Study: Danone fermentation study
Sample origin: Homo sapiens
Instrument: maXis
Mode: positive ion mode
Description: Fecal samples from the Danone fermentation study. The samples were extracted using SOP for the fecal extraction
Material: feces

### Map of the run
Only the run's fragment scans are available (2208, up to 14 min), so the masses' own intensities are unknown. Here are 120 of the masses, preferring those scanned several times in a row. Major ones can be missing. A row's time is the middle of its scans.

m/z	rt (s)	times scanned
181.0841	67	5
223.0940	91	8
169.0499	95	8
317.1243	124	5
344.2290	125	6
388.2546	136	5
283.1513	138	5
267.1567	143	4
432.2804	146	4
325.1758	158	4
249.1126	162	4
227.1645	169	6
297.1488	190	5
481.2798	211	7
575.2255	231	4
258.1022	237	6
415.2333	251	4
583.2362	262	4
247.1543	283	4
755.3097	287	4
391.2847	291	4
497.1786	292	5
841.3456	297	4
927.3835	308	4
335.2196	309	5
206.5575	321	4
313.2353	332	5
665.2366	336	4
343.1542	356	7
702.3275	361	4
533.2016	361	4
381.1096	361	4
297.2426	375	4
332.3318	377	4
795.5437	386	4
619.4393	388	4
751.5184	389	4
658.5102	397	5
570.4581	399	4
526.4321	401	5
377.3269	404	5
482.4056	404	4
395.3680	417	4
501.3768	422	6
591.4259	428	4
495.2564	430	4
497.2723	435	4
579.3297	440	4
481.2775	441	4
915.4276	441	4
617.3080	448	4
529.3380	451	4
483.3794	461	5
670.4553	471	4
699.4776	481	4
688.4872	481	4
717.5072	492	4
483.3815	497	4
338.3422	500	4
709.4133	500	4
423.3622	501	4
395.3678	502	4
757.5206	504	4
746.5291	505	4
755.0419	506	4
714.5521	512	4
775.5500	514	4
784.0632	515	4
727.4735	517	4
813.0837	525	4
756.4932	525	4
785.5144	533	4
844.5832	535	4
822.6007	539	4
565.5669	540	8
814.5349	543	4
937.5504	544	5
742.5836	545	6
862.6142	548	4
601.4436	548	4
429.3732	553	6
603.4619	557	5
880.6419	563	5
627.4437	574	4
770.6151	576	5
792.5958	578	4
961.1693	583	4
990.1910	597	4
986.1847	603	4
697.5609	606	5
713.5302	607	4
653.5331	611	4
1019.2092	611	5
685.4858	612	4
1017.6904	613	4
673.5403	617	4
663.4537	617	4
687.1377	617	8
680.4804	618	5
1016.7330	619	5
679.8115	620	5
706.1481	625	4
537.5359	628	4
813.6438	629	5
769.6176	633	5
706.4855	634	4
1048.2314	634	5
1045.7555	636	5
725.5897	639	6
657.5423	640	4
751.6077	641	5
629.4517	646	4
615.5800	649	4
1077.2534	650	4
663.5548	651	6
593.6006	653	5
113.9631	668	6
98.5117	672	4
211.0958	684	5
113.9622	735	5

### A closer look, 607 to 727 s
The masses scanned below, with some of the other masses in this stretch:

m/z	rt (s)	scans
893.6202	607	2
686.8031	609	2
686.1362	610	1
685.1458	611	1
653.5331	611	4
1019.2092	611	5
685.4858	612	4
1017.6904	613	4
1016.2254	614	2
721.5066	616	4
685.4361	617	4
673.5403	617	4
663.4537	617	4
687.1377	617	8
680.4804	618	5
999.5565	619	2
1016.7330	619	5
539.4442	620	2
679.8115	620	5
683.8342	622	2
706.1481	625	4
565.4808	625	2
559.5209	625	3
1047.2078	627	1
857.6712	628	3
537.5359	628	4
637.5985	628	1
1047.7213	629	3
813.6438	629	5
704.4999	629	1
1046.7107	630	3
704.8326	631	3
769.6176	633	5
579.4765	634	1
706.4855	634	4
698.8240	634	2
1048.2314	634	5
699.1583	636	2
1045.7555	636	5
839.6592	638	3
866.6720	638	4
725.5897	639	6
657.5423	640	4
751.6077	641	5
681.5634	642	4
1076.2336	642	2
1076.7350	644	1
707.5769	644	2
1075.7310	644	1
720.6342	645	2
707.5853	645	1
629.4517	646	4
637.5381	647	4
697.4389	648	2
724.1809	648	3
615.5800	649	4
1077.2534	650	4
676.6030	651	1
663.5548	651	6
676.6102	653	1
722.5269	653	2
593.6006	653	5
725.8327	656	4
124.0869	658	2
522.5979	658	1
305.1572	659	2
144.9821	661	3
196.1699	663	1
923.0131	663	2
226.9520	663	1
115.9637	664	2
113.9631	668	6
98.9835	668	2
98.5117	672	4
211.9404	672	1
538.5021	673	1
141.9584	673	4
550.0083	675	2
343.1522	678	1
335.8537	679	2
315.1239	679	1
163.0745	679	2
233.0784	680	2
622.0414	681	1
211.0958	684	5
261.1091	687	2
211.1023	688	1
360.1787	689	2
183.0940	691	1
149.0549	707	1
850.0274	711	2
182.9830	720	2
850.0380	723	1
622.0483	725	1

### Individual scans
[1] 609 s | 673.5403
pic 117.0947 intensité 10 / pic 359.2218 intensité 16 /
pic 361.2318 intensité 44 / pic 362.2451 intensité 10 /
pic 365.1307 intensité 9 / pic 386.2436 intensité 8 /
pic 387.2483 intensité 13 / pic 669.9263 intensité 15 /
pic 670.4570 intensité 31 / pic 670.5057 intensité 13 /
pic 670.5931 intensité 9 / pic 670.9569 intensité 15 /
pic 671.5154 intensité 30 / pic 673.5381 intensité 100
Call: Tentative composition C42H73O6+. A better scan would help confirm this.

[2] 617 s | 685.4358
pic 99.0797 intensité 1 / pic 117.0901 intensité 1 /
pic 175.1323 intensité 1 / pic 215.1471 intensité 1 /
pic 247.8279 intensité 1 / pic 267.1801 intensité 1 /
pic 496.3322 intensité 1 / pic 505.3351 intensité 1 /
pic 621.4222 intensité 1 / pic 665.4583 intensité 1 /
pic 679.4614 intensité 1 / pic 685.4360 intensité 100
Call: Tentative composition C42H63NaO4P+. This ion alone may not settle the call.

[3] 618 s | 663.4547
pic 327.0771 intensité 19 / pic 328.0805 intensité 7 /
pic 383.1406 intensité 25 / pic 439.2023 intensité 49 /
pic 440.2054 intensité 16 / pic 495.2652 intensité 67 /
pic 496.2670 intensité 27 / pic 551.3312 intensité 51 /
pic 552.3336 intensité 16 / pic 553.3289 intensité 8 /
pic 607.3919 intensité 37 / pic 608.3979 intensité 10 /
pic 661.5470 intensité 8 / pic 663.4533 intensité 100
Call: C42H63O4P, seen as [M+H]+. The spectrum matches Tris(2,4-di-tert-butylphenyl)phosphate, CC(C)(C)c1ccc(OP(=O)(Oc2ccc(C(C)(C)C)cc2C(C)(C)C)Oc2ccc(C(C)(C)C)cc2C(C)(C)C)c(C(C)(C)C)c1 (MSI level 2). Belongs to Organic acids and derivatives / Organic phosphoric acids and derivatives.
Peaks: 663.4533 precursor | 607.3919 C38H56O4P+ (C4H8 lost) | 495.2652 C30H40O4P+ | 439.2023 C26H32O4P+ | 383.1406 C22H24O4P+ | 327.0771 C18H16O4P+

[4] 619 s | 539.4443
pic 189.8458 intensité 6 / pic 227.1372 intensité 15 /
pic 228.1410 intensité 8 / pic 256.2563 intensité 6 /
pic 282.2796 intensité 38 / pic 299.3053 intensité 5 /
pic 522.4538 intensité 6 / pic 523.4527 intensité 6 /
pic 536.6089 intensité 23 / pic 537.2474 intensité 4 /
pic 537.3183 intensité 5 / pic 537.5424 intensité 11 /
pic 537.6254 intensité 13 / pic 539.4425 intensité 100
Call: No annotation.

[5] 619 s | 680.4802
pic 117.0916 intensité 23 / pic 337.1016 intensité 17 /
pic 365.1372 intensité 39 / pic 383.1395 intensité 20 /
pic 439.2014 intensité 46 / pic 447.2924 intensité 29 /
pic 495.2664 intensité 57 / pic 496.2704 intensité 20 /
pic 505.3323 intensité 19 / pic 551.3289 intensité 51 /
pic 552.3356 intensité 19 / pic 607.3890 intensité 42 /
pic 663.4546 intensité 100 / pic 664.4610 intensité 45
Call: Appears at about the same time as scan 3, and the two masses fit one molecule, C42H63O4P, as [M+H]+ there and [M+NH4]+ here. [M+NH4]+ of C42H63O4P, probably Tris(2,4-di-tert-butylphenyl)phosphate, CC(C)(C)c1ccc(OP(=O)(Oc2ccc(C(C)(C)C)cc2C(C)(C)C)Oc2ccc(C(C)(C)C)cc2C(C)(C)C)c(C(C)(C)C)c1. Class: Organic phosphoric acids and derivatives.
Peaks: 664.4610 C42H65O4P+• | 663.4546 C42H64O4P+ (NH3 lost) | 607.3890 C38H56O4P+ (C4H11N lost) | 552.3356 C34H49O4P+• | 551.3289 C34H48O4P+ | 495.2664 C30H40O4P+ | 439.2014 C26H32O4P+ | 383.1395 C22H24O4P+
Chance of each structure for C42H63O4P [M+NH4]+: 79% Tris(2,4-di-tert-butylphenyl)phosphate, CC(C)(C)c1ccc(OP(=O)(Oc2ccc(C(C)(C)C)cc2C(C)(C)C)Oc2ccc(C(C)(C)C)cc2C(C)(C)C)c(C(C)(C)C)c1 | 21% none of these

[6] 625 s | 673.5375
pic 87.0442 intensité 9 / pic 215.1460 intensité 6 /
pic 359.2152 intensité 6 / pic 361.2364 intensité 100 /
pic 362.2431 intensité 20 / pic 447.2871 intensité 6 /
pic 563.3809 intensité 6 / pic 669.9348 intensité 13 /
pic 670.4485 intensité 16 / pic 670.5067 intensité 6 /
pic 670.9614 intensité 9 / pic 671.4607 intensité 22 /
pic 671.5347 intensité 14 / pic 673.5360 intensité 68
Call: Tentative composition C42H73O6+. A better scan would help confirm this.
Peaks: 673.5360 precursor | 362.2431 C22H34O4+• | 361.2364 C22H33O4+ | 87.0442 C4H7O2+

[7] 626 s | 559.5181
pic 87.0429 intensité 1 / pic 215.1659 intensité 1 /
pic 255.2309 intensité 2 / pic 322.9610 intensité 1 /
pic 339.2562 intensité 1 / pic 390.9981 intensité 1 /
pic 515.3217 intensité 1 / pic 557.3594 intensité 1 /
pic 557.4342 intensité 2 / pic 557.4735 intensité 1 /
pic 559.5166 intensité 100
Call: Composition C34H68N2NaO2+; not identified further. This ion alone may not settle the call.

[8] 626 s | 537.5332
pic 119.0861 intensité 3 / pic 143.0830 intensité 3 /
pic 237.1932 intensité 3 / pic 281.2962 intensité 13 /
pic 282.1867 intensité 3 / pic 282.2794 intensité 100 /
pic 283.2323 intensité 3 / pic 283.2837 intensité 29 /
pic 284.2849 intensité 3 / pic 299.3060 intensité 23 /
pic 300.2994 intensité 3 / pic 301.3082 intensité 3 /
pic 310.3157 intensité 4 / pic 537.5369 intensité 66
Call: Tentatively N-[2-(hexadecanoylamino)ethyl]hexadecanamide, CCCCCCCCCCCCCCCC(=O)NCCNC(=O)CCCCCCCCCCCCCCC or a related isomer (C34H68N2O2, [M+H]+). A better scan would help confirm this.
Peaks: 537.5369 precursor | 299.3060 C18H39N2O+ | 282.2794 C18H36NO+ | 281.2962 C18H37N2+

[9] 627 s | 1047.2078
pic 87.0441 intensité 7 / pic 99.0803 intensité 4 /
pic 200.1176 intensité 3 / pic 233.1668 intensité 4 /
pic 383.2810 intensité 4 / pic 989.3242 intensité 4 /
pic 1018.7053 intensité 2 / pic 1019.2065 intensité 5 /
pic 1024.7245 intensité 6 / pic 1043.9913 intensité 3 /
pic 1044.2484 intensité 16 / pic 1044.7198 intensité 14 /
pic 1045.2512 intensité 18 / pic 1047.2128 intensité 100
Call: Fragments with one fitting formula: 87.0441 C4H7O2+.

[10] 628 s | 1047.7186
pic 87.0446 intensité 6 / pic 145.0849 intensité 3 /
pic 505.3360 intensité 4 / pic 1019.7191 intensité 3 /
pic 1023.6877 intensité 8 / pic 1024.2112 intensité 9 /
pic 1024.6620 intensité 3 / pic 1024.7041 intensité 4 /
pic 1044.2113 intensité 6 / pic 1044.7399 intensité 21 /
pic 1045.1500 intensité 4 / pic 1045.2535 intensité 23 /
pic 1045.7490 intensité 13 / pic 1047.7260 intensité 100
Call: Precursor loses CO to 1019.7191. Fragments with one fitting formula: 87.0446 C4H7O2+.

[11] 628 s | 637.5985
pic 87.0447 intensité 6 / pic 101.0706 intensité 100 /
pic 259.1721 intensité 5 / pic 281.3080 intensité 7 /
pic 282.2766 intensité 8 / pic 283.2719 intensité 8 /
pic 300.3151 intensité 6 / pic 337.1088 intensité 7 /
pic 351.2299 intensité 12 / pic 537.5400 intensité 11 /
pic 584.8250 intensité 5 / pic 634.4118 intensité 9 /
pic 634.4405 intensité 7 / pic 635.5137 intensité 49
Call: Reads as inorganic or metal-containing ion. A better scan would help confirm this.

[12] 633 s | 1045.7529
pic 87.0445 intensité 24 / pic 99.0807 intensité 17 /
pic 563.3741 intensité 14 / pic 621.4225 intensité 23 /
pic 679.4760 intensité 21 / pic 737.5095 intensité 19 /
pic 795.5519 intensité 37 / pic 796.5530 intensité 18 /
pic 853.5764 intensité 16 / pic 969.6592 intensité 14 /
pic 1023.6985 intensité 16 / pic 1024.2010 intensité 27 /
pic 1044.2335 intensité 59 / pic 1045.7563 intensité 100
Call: Fragments with one fitting formula: 99.0807 C6H11O+, 87.0445 C4H7O2+.

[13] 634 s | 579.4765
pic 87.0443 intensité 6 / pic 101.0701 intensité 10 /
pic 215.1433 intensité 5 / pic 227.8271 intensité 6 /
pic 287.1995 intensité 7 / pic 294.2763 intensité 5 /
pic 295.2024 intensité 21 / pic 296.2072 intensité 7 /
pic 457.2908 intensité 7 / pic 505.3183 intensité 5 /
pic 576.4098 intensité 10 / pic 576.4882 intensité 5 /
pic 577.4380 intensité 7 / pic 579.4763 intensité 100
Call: Fragments with one fitting formula: 101.0701 C4H9N2O+, 87.0443 C4H7O2+.

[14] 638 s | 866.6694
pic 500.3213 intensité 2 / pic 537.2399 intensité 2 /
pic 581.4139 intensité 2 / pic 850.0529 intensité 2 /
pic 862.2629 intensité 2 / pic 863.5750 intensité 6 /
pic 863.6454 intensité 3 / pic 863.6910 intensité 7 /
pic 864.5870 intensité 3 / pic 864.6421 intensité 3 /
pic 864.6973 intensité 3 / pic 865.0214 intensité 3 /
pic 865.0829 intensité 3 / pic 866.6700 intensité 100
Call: Tentative composition C48H93NNaO10+. This ion alone may not settle the call.

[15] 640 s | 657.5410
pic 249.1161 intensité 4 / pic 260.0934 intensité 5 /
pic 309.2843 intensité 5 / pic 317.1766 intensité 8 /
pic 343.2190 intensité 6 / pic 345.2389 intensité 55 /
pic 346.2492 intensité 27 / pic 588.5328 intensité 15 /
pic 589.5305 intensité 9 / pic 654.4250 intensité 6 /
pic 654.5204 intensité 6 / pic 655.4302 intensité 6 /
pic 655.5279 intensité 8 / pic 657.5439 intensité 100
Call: Ranked ion formulas (unconfirmed): C37H73N2O7+ 0.12.

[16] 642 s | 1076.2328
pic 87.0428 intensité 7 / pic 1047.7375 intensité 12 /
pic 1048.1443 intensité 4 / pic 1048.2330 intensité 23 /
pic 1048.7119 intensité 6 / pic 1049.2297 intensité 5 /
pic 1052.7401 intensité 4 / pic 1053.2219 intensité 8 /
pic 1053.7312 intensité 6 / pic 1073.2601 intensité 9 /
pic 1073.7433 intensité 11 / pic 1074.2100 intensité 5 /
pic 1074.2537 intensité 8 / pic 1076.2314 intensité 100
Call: Precursor loses CO to 1048.2330.

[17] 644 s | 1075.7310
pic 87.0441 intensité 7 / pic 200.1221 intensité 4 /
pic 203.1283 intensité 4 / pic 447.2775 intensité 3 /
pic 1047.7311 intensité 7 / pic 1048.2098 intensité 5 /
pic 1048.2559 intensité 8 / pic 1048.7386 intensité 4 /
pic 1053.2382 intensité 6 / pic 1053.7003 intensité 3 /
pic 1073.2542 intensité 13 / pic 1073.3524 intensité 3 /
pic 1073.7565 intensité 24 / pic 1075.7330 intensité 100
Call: Precursor loses CO to 1047.7311. Fragments with one fitting formula: 87.0441 C4H7O2+.

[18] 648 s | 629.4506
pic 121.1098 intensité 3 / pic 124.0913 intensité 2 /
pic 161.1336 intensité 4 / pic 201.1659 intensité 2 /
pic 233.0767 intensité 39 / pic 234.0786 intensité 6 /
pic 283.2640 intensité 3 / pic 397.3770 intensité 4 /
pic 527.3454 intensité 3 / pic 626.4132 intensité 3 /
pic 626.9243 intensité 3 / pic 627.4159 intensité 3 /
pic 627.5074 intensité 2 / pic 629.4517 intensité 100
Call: Tentative composition C37H61N2O6+. A better scan would help confirm this.
Peaks: 629.4517 precursor | 527.3454 C31H47N2O5+ | 397.3770 C24H49N2O2+ | 283.2640 C18H35O2+ | 233.0767 C8H13N2O6+

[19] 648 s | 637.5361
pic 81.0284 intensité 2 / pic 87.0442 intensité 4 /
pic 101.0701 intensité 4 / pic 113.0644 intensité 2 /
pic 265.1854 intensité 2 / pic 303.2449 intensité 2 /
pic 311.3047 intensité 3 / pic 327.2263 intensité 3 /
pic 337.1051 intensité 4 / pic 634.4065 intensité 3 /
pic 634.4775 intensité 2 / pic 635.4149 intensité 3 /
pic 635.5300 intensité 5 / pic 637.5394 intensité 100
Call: Reads as inorganic or metal-containing ion. A better scan would help confirm this.

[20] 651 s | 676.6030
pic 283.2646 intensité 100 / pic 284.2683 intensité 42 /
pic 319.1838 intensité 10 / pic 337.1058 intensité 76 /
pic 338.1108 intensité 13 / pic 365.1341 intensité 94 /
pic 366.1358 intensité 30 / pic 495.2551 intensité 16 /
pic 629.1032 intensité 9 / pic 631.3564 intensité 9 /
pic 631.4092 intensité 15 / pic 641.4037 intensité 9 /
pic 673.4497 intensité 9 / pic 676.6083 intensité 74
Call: Tentative composition C39H82NO7+.

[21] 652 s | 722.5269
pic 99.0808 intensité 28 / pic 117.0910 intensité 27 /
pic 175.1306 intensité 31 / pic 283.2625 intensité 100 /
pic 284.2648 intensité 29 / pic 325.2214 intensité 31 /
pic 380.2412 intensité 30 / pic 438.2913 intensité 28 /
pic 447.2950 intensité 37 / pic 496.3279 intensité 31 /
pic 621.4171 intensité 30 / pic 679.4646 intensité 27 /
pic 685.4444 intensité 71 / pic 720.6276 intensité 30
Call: Fragments with one fitting formula: 117.0910 C6H13O2+, 99.0808 C6H11O+.

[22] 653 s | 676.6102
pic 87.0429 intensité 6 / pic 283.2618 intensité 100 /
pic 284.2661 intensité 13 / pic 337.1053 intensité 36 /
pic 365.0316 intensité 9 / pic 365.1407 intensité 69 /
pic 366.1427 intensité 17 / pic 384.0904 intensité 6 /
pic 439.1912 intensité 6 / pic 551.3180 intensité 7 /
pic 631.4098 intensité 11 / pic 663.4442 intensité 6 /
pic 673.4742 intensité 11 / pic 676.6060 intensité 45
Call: Tentatively CCCCCCCCCCCCCCCC(=O)OCCOCCOCCOCCOCCOCCCCCCCCCCCCC or a related isomer (C39H78O7, [M+NH4]+).

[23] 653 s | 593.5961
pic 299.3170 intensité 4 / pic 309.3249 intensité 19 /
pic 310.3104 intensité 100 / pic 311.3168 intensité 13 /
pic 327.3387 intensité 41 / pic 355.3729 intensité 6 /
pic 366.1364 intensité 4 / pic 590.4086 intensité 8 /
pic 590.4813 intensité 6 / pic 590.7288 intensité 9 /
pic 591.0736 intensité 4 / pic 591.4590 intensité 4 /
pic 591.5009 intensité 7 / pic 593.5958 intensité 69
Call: Tentatively CCCCCCCCCCCCCCCCCC(=O)NCCNC(=O)CCCCCCCCCCCCCCCCC or a related isomer (C38H76N2O2, [M+H]+). A better scan would help confirm this.
Peaks: 593.5958 precursor | 310.3104 C20H40NO+ | 309.3249 C20H41N2+

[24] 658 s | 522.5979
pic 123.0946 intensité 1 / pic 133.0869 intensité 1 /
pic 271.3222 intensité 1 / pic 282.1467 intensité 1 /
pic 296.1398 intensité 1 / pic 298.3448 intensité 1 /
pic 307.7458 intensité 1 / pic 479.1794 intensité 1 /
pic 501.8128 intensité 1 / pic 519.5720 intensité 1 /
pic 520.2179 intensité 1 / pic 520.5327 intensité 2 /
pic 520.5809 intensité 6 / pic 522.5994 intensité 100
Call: Tentative composition C36H76N+.

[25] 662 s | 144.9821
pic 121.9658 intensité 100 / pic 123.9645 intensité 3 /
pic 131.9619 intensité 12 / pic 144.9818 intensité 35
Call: Reads as inorganic or metal-containing ion.

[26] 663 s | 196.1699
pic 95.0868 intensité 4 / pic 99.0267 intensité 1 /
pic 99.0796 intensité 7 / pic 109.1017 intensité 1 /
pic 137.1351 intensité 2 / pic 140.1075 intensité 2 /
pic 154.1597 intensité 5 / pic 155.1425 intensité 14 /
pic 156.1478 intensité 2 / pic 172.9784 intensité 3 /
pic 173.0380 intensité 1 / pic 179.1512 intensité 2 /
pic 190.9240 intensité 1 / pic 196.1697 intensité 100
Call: Composition C12H22NO+; not identified further. A better scan would help confirm this.
Peaks: 196.1697 precursor | 155.1425 C10H19O+ (C2H3N lost) | 154.1597 C10H20N+ (C2H2O lost) | 140.1075 C8H14NO+ (C4H8 lost) | 109.1017 C8H13+ (C4H9NO lost) | 99.0796 C6H11O+ (C6H11N lost)

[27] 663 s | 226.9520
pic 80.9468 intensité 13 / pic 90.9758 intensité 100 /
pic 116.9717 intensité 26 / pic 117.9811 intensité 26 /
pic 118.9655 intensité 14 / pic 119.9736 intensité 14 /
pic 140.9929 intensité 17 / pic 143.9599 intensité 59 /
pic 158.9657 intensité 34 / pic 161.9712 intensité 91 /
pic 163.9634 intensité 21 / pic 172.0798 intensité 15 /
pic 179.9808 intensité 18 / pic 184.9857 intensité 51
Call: Reads as salt cluster ion.

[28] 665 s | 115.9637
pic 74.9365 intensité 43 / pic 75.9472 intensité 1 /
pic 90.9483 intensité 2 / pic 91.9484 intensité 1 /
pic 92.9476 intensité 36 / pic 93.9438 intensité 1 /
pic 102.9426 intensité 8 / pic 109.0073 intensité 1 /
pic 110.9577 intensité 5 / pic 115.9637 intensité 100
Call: Reads as inorganic or metal-containing ion.

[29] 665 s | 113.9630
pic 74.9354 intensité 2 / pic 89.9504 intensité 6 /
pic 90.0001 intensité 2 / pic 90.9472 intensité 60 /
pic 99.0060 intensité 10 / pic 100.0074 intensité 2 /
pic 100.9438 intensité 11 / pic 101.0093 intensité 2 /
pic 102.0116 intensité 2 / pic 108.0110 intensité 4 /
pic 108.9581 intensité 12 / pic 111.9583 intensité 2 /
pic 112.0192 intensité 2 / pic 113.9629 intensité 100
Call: Reads as inorganic or metal-containing ion.

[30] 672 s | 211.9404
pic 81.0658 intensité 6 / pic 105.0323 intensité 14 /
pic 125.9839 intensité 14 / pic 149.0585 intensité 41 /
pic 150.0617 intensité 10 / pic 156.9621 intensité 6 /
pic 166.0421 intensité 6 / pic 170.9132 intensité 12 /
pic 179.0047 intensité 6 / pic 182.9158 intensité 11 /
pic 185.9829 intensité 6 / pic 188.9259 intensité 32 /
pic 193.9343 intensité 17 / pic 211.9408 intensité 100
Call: Tentative composition C3H3NO6PS+. A better scan would help confirm this.

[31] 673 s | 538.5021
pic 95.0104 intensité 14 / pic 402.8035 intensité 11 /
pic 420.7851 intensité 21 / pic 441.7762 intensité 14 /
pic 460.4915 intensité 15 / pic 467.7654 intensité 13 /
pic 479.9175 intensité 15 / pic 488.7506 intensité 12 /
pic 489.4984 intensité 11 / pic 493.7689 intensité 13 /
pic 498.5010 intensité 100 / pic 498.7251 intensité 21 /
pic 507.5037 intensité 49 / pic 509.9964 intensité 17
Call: Reads as inorganic or metal-containing ion.

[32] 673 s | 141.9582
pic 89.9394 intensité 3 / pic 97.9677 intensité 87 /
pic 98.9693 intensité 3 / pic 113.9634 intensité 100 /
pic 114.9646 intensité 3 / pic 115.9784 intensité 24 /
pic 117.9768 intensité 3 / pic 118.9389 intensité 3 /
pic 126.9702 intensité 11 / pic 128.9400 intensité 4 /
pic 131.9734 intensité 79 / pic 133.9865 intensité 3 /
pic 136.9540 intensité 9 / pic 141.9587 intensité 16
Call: Reads as inorganic or metal-containing ion.

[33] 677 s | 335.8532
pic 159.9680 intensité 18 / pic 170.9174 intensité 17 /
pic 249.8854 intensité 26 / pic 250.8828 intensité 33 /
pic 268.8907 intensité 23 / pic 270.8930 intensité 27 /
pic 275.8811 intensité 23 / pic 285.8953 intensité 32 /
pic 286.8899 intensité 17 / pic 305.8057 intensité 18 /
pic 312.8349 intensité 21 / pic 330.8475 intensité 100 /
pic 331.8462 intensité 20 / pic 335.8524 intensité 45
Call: Reads as inorganic or metal-containing ion.

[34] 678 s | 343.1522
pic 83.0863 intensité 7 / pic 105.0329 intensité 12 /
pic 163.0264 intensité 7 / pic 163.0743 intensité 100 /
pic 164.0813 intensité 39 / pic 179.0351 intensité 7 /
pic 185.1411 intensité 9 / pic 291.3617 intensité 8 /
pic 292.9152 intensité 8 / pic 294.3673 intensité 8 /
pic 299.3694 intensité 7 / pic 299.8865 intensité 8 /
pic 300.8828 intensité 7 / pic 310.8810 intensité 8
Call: Tentatively Di(propylene glycol) dibenzoate, CC(COCC(C)OC(=O)c1ccccc1)OC(=O)c1ccccc1 or a related isomer (C20H22O5, [M+H]+).
Peaks: 163.0743 C10H11O2+ | 105.0329 C7H5O+ | 83.0863 C6H11+
Chance of each structure for C20H22O5 [M+H]+: 31% Di(propylene glycol) dibenzoate, CC(COCC(C)OC(=O)c1ccccc1)OC(=O)c1ccccc1 | 69% none of these

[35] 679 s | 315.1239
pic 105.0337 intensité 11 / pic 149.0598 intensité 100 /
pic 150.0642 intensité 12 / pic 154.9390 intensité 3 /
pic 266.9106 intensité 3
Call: [M+H]+ of C18H18O5, probably Diethylene glycol dibenzoate, O=C(OCCOCCOC(=O)c1ccccc1)c1ccccc1. A better scan would help confirm this.
Peaks: 149.0598 C9H9O2+ | 105.0337 C7H5O+ benzoyl
Chance of each structure for C18H18O5 [M+H]+: 78% Diethylene glycol dibenzoate, O=C(OCCOCCOC(=O)c1ccccc1)c1ccccc1 | 22% none of these

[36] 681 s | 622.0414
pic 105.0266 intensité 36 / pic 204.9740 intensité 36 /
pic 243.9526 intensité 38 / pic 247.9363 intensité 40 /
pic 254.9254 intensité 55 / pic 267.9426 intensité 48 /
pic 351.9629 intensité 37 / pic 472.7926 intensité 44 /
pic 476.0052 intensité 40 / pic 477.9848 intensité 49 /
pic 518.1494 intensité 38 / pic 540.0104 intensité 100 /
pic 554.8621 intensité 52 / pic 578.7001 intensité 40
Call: Reads as inorganic or metal-containing ion.

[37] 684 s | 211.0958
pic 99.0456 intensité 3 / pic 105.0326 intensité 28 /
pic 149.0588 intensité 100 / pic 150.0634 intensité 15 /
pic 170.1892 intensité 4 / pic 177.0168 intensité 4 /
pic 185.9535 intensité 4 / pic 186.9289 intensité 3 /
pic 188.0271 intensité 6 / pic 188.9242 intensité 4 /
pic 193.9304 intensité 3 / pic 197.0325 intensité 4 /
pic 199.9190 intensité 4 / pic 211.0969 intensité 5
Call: [M+H]+ of C11H14O4, probably 2-(2-Hydroxyethoxy)ethyl benzoate, O=C(OCCOCCO)c1ccccc1. Class: Benzene and substituted derivatives. A better scan would help confirm this.
Peaks: 211.0969 precursor | 149.0588 C9H9O2+ (C2H6O2 lost) | 105.0326 C7H5O+ benzoyl
Chance of each structure for C11H14O4 [M+H]+: 72% 2-(2-Hydroxyethoxy)ethyl benzoate, O=C(OCCOCCO)c1ccccc1 | 28% none of these

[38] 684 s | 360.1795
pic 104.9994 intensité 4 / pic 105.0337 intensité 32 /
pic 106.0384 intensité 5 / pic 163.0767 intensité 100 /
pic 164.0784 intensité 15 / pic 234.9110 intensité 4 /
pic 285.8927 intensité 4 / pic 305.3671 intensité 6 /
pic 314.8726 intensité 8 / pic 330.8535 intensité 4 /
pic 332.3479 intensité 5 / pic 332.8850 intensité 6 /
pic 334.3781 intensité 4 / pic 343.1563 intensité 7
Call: Composition C20H26NO5+; not identified further. A better scan would help confirm this.

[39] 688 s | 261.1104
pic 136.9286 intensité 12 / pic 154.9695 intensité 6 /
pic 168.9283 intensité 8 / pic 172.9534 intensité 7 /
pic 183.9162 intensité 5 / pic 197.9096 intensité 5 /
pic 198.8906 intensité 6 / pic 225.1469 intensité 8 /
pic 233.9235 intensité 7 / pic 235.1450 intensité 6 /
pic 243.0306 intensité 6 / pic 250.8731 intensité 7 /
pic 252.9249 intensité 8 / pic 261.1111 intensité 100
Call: Tentative composition C15H17O4+. A better scan would help confirm this.

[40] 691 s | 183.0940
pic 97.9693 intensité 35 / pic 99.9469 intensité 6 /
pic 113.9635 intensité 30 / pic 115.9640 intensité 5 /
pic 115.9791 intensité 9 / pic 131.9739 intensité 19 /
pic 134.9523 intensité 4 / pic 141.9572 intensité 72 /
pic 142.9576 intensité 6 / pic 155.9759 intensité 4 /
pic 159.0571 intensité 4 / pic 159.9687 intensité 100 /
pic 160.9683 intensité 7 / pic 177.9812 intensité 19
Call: Reads as inorganic or metal-containing ion.

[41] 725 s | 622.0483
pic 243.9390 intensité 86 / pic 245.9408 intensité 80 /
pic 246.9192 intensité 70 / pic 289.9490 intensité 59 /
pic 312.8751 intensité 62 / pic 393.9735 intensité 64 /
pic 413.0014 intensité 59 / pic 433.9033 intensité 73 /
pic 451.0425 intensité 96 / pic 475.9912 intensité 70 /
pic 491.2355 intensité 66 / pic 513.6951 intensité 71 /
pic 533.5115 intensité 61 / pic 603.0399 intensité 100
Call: Reads as inorganic or metal-containing ion.

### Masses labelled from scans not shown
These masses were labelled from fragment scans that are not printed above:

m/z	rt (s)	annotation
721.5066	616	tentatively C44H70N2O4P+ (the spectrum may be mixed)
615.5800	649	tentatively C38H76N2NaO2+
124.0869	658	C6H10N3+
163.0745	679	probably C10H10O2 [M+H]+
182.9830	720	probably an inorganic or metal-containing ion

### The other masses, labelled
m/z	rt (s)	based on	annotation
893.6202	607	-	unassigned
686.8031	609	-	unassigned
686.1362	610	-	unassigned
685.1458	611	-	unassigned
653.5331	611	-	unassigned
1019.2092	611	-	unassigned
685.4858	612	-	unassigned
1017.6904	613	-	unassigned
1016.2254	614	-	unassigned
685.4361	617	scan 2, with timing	probably [M+Na]+ of the molecule that gives 663.4537 (putatively Tris(2,4-di-tert-butylphenyl)phosphate), usually a lab contaminant
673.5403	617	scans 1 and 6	tentatively C42H73O6+
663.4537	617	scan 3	putatively Tris(2,4-di-tert-butylphenyl)phosphate, C42H63O4P [M+H]+, usually a lab contaminant
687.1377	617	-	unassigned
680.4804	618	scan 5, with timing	probably [M+NH4]+ of the molecule that gives 663.4537 (putatively Tris(2,4-di-tert-butylphenyl)phosphate), usually a lab contaminant
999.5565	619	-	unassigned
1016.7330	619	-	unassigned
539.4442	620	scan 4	unassigned
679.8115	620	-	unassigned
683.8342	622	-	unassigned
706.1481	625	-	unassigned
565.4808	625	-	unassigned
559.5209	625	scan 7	probably C34H68N2NaO2+
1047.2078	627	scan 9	unassigned
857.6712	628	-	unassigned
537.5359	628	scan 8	tentatively N-[2-(hexadecanoylamino)ethyl]hexadecanamide or an isomer, C34H68N2O2 [M+H]+, usually a lab contaminant
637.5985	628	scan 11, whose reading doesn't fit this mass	unassigned
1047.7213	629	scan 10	unassigned
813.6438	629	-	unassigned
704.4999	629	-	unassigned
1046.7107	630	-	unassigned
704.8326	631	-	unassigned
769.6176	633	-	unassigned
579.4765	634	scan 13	unassigned
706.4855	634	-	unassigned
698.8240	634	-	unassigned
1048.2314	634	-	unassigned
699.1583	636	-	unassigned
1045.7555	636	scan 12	unassigned
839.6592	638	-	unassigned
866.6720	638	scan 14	tentatively C48H93NNaO10+
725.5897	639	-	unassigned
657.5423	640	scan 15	unassigned
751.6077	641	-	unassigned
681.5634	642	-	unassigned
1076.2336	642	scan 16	unassigned
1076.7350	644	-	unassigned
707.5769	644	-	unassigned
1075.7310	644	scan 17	unassigned
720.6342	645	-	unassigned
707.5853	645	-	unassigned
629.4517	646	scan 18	tentatively C37H61N2O6+
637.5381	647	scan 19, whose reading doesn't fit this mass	unassigned
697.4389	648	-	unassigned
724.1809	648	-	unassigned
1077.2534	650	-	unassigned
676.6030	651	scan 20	tentatively C39H82NO7+
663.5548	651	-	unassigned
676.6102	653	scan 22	tentatively CCCCCCCCCCCCCCCC(=O)OCCOCCOCCOCCOCCOCCCCCCCCCCCCC or an isomer, C39H78O7 [M+NH4]+, usually a lab contaminant
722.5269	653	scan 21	unassigned
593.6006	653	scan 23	tentatively CCCCCCCCCCCCCCCCCC(=O)NCCNC(=O)CCCCCCCCCCCCCCCCC or an isomer, C38H76N2O2 [M+H]+, usually a lab contaminant
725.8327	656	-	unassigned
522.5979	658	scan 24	tentatively C36H76N+
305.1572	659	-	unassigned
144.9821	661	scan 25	probably an inorganic or metal-containing ion
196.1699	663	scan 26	probably C12H22NO+
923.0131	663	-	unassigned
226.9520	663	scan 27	probably a salt cluster ion
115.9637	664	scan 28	probably an inorganic or metal-containing ion
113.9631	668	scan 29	probably an inorganic or metal-containing ion
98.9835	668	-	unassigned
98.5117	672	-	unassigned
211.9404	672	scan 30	tentatively C3H3NO6PS+
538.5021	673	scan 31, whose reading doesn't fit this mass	unassigned
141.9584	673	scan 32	probably an inorganic or metal-containing ion
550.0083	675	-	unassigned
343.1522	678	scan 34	tentatively Di(propylene glycol) dibenzoate or an isomer, C20H22O5 [M+H]+, usually a lab contaminant
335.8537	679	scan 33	probably an inorganic or metal-containing ion
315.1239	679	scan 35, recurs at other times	likely Diethylene glycol dibenzoate, C18H18O5 [M+H]+, usually a lab contaminant (perhaps background, or a peak's tail)
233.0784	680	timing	probably [M+Na]+ of the molecule that gives 211.0958 (likely 2-(2-Hydroxyethoxy)ethyl benzoate), usually a lab contaminant
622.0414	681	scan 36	probably an inorganic or metal-containing ion
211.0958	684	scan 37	likely 2-(2-Hydroxyethoxy)ethyl benzoate, C11H14O4 [M+H]+, usually a lab contaminant
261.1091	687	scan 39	tentatively C15H17O4+
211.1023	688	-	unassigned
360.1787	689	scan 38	probably C20H26NO5+
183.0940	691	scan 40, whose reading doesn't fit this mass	unassigned
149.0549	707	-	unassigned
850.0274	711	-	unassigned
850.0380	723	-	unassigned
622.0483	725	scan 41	probably an inorganic or metal-containing ion

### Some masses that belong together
- At 617 s, 3 masses probably come from one molecule, putatively Tris(2,4-di-tert-butylphenyl)phosphate (C42H63O4P), usually a lab contaminant: 663.4537 [M+H]+, 685.4361 [M+Na]+ and 680.4804 [M+NH4]+.
- At 684 s, 2 masses probably come from one molecule, likely 2-(2-Hydroxyethoxy)ethyl benzoate (C11H14O4), usually a lab contaminant: 211.0958 [M+H]+ and 233.0784 [M+Na]+.